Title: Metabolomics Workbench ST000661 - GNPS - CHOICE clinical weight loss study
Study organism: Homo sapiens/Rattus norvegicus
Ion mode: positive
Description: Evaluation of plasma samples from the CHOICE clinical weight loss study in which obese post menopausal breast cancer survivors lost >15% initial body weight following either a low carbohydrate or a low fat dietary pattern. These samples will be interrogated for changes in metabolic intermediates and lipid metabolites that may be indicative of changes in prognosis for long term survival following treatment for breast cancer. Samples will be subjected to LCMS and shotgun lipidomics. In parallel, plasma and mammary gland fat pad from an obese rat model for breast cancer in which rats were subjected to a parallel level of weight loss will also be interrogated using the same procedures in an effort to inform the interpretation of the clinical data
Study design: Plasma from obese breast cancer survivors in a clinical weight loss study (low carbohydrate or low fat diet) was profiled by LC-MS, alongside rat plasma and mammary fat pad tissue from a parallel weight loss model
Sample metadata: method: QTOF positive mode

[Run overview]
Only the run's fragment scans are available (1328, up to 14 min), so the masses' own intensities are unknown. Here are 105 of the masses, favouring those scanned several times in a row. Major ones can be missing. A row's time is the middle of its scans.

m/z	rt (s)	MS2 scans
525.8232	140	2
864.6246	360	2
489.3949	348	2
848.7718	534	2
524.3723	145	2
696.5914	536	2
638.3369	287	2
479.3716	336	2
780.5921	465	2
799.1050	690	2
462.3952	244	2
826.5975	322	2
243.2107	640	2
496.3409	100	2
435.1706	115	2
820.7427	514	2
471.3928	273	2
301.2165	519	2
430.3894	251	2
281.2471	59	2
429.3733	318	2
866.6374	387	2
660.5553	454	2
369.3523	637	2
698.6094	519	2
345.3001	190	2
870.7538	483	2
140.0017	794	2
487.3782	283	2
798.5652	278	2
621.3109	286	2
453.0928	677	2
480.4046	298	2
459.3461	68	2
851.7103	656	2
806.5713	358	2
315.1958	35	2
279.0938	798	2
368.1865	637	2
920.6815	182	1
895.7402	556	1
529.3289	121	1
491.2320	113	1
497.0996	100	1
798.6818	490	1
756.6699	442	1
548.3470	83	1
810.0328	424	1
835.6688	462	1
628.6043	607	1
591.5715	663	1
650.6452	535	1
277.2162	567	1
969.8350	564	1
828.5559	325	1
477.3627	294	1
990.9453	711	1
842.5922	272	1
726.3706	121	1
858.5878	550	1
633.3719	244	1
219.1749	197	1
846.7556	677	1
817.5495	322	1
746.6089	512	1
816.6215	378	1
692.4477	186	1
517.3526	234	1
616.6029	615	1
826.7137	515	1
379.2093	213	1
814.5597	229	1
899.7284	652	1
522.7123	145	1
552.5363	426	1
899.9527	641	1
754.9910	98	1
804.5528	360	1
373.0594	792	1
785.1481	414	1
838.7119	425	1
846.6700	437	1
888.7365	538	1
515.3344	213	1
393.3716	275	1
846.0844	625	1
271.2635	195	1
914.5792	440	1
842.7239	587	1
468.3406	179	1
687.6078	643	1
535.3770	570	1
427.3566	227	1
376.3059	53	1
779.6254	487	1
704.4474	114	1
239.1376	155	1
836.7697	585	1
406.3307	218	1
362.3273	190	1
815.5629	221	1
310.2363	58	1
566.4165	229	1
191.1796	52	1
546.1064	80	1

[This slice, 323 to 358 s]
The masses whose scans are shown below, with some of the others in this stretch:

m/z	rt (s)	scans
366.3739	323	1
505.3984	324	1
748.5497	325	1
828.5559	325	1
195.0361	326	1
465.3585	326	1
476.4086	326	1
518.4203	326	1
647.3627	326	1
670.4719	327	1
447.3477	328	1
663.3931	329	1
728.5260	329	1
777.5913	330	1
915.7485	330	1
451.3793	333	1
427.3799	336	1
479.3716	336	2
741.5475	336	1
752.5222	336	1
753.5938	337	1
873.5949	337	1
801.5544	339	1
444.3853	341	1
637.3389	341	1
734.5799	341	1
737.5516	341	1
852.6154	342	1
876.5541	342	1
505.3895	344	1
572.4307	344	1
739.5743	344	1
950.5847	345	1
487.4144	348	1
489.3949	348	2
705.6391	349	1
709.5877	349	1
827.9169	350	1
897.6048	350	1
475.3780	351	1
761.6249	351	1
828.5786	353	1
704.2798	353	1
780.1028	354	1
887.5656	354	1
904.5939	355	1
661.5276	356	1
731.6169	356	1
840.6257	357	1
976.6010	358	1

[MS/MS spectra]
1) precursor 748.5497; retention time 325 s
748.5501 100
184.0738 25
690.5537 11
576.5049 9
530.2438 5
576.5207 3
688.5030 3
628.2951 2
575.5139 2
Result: Ion C40H79NO9P+, likely [M+H]+ of C40H78NO9P; structure open. Likely class: Glycerophospholipids.
Assigned peaks: 184.0738 C5H15NO4P+; 575.5139 C34H72O4P+ (loss of C6H7NO5); 576.5207 C33H70NO6+ (loss of C7H9O3P); 748.5501 C40H79NO9P+ precursor

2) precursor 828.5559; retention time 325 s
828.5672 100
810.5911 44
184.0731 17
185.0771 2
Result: Ion formula probably C48H79NO8P+.

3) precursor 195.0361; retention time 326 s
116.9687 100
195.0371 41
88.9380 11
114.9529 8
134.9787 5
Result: Reads as inorganic or metal-containing ion.

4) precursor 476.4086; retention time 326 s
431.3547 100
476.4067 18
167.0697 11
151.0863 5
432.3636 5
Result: Tentative formulas, best first: C30H54NO3+ 0.44. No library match.

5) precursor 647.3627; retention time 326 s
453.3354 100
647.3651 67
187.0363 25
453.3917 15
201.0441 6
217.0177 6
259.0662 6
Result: Tentative formulas, best first: C36H57O6P2+ 0.12. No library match.

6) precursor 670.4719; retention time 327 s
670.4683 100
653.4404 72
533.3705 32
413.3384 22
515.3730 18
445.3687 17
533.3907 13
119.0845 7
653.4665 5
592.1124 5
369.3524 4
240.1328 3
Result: Ion formula probably C40H64NO7+. This scan alone may not settle the call.
Assigned peaks: 369.3524 C27H45+; 445.3687 C29H49O3+; 515.3730 C32H51O5+ (loss of C8H13NO2); 533.3705 C31H51NO6+•; 653.4404 C40H61O7+ (loss of NH3); 670.4683 C40H64NO7+ precursor

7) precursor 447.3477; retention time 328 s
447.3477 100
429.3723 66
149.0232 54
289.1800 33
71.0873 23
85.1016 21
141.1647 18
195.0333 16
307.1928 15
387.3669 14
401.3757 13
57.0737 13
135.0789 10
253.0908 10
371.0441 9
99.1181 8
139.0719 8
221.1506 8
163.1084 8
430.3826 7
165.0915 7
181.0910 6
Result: The ion is C28H47O4+.

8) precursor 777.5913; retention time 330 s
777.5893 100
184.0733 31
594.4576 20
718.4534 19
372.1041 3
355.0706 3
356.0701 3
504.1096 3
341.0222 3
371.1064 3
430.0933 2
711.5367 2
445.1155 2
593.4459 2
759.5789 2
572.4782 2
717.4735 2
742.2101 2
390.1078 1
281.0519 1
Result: Ion formula probably C45H82N2O6P+. This scan alone may not settle the call.

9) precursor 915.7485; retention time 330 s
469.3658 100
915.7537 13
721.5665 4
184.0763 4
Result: Ion formula probably C58H100NaO6+. This ion alone may not settle the call.

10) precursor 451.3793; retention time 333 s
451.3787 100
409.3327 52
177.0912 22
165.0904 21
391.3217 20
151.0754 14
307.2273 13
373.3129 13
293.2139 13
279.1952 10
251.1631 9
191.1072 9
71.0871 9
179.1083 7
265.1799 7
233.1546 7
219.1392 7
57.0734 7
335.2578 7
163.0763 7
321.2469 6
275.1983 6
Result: Mass differences fit C3H6 to 409.3327. Tentative formulas, best first: C28H51O4+ 0.69. Top candidate: [M+H]+ of C28H50O4. If C28H51O4+: assigned product ions: 409.3327 C25H45O4+, 391.3217 C25H43O3+, 335.2578 C21H35O3+, 307.2273 C19H31O3+, 279.1952 C17H27O3+, 265.1799 C16H25O3+, 251.1631 C15H23O3+, 233.1546 C15H21O2+, 219.1392 C14H19O2+, 191.1072 C12H15O2+, 177.0912 C11H13O2+, 165.0904 C10H13O2+, 163.0763 C10H11O2+, 151.0754 C9H11O2+. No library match.

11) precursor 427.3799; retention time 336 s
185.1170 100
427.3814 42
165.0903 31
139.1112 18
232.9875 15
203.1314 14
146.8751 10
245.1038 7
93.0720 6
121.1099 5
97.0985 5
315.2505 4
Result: Ion C26H51O4+, likely [M+H]+ of C26H50O4; structure open. Likely class: Fatty Acyls. This scan alone may not settle the call.
Assigned peaks: 139.1112 C9H15O+; 165.0903 C10H13O2+; 185.1170 C10H17O3+; 427.3814 C26H51O4+ precursor
Ranked candidates for C26H50O4 [M+H]+: Dioctyl sebacate, CCCCCCCCOC(=O)CCCCCCCCC(=O)OCCCCCCCC: 0.22; bis (2ethylhexyl) sebacate, CCCCC(CC)COC(=O)CCCCCCCCC(=O)OCC(CC)CCCC: 0.14; none of these: 0.64

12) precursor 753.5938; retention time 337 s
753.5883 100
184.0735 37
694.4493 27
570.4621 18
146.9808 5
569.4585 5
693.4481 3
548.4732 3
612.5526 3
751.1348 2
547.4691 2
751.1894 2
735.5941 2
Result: Ion C43H82N2O6P+, likely [M+H]+ of C43H81N2O6P; structure open.
Assigned peaks: 184.0735 C5H15NO4P+; 570.4621 C33H65NO4P+ (loss of C10H17NO2); 753.5883 C43H82N2O6P+ precursor

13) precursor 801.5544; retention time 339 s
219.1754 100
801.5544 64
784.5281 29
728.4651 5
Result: [M+NH4]+ of C48H69N3O6; best candidate, uncertain: Irganox 3114, CC(C)(C)c1cc(Cn2c(=O)n(Cc3cc(C(C)(C)C)c(O)c(C(C)(C)C)c3)c(=O)n(Cc3cc(C(C)(C)C)c(O)c(C(C)(C)C)c3)c2=O)cc(C(C)(C)C)c1O. Likely class: Benzene and substituted derivatives.
Assigned peaks: 219.1754 C15H23O+; 728.4651 C44H62N3O6+ (loss of C4H11N); 784.5281 C48H70N3O6+ (loss of NH3); 801.5544 C48H73N4O6+ precursor
Ranked candidates for C48H69N3O6 [M+NH4]+: Irganox 3114, CC(C)(C)c1cc(Cn2c(=O)n(Cc3cc(C(C)(C)C)c(O)c(C(C)(C)C)c3)c(=O)n(Cc3cc(C(C)(C)C)c(O)c(C(C)(C)C)c3)c2=O)cc(C(C)(C)C)c1O: 0.66; none of these: 0.34

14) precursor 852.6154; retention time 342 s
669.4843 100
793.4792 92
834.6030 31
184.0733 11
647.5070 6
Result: Tentatively the lipid PC 40:5;O (C48H86NO9P, [M+H]+). This scan alone may not settle the call.
Assigned peaks: 184.0733 C5H15NO4P+; 669.4843 C38H70O7P+ (loss of C10H17NO2); 834.6030 C48H85NO8P+ (loss of H2O)

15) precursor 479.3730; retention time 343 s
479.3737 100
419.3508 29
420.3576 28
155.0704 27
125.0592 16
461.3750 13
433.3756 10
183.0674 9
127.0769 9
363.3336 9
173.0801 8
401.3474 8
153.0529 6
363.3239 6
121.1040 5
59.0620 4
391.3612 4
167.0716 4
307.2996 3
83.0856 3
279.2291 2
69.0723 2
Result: Mass differences fit C2H4O2 to 419.3508. Fragments with one fitting formula: 83.0856 C6H11+. No confident formula. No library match.

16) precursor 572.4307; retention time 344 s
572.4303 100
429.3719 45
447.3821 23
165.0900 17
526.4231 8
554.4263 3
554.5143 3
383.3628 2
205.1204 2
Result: Ion formula probably C33H59NNaO5+. This ion alone may not settle the call.
Assigned peaks: 205.1204 C11H18NaO2+; 526.4231 C32H57NNaO3+ (loss of CH2O2); 572.4303 C33H59NNaO5+ precursor

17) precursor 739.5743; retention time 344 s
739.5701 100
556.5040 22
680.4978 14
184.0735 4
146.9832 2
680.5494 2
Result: Likely the lipid SM 35:1;O2 (C40H81N2O6P, [M+Na]+).
Assigned peaks: 680.4978 C37H72NNaO6P+ (loss of C3H9N); 739.5701 C40H81N2NaO6P+ precursor

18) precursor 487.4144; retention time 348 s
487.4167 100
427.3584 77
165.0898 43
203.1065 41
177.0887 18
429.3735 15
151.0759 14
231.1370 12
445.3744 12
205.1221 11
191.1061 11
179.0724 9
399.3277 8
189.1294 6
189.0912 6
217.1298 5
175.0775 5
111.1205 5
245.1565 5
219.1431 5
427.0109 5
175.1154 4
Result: Ion formula probably C32H55O3+.
Assigned peaks: 151.0759 C9H11O2+; 189.0912 C12H13O2+; 191.1061 C12H15O2+; 203.1065 C13H15O2+; 205.1221 C13H17O2+; 231.1370 C15H19O2+; 399.3277 C27H43O2+ (loss of C5H12O); 427.3584 C29H47O2+ (loss of C3H8O); 429.3735 C29H49O2+ (loss of C3H6O); 487.4167 C32H55O3+ precursor
Ranked candidates for C32H54O3 [M+H]+: C=CCOCc1c(O)c(C)c(C)c2c1CCC(C)(CCCC(C)CCCC(C)CCCC(C)C)O2: 0.21; Cc1c(C)c2c(c(C)c1OCC1CO1)CCC(C)(CCCC(C)CCCC(C)CCCC(C)C)O2: 0.19; Cc1c(C)c2c(c(C)c1O)CC(CC1CO1)C(C)(CCCC(C)CCCC(C)CCCC(C)C)O2: 0.08; Cc1c(C)c2c(c(C)c1O)CC(OC1CC1)C(C)(CCCC(C)CCCC(C)CCCC(C)C)O2: 0.06; none of these: 0.46

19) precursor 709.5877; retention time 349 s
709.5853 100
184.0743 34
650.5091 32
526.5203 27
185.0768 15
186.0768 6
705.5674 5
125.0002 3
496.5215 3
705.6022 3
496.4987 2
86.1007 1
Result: Tentative formulas, best first: C38H82N2O7P+ 0.45. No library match.

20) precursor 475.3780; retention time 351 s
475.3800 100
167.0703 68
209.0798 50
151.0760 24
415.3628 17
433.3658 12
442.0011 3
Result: [M+H]+ of C30H50O4; a weak lead is Cc1c(C)c2c(c(C)c1OC(=O)O)CCC(C)(CCCC(C)CCCC(C)CCCC(C)C)O2 or something close to it. Likely class: Prenol lipids.
Assigned peaks: 151.0760 C9H11O2+; 167.0703 C9H11O3+; 209.0798 C11H13O4+; 433.3658 C28H49O3+ (loss of C2H2O); 475.3800 C30H51O4+ precursor

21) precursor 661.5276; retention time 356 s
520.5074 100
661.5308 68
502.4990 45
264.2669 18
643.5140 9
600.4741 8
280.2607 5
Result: Likely the lipid PE-Cer 34:1;O2 (C36H73N2O6P, [M+H]+).
Assigned peaks: 502.4990 C34H64NO+; 520.5074 C34H66NO2+ (loss of C2H8NO4P); 600.4741 C34H67NO5P+ (loss of C2H7NO); 643.5140 C36H72N2O5P+ (loss of H2O); 661.5308 C36H74N2O6P+ precursor

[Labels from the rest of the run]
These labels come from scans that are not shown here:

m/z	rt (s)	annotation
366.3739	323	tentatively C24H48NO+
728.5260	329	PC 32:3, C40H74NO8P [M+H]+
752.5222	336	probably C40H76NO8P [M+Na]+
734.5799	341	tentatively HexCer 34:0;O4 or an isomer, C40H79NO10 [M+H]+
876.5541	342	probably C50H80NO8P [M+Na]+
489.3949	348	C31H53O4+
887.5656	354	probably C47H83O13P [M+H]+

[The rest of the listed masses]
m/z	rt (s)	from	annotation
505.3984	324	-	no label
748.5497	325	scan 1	probably C40H78NO9P [M+H]+
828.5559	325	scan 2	tentatively C48H79NO8P+
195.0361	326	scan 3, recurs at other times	probably an inorganic or metal-containing ion (perhaps background, or a peak's tail)
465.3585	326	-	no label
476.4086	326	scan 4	no label
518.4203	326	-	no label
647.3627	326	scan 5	no label
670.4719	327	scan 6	tentatively C40H64NO7+
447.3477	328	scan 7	probably C28H47O4+
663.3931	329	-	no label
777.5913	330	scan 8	tentatively C45H82N2O6P+
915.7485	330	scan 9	tentatively C58H100NaO6+
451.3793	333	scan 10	no label
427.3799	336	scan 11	probably C26H50O4 [M+H]+
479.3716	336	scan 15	no label
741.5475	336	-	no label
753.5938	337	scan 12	probably C43H81N2O6P [M+H]+
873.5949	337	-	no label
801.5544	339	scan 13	tentatively Irganox 3114, C48H69N3O6 [M+NH4]+, usually a lab contaminant
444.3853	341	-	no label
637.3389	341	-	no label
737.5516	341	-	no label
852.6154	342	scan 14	tentatively PC 40:5;O, C48H86NO9P [M+H]+
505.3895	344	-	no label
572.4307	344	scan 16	tentatively C33H59NNaO5+
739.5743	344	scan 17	likely SM 35:1;O2, C40H81N2O6P [M+Na]+
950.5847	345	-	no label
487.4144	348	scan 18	tentatively C32H55O3+
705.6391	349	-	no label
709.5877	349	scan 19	no label
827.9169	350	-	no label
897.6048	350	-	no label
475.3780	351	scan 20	tentatively Cc1c(C)c2c(c(C)c1OC(=O)O)CCC(C)(CCCC(C)CCCC(C)CCCC(C)C)O2 or an isomer, C30H50O4 [M+H]+
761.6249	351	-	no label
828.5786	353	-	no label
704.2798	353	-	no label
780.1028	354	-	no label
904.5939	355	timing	probably [M+NH4]+ of the molecule that gives 887.5656 (C47H83O13P)
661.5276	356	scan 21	likely PE-Cer 34:1;O2, C36H73N2O6P [M+H]+
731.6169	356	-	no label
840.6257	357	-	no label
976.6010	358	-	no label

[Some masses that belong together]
- At 354 s, 2 masses probably come from one molecule, C47H83O13P: 887.5656 [M+H]+ and 904.5939 [M+NH4]+.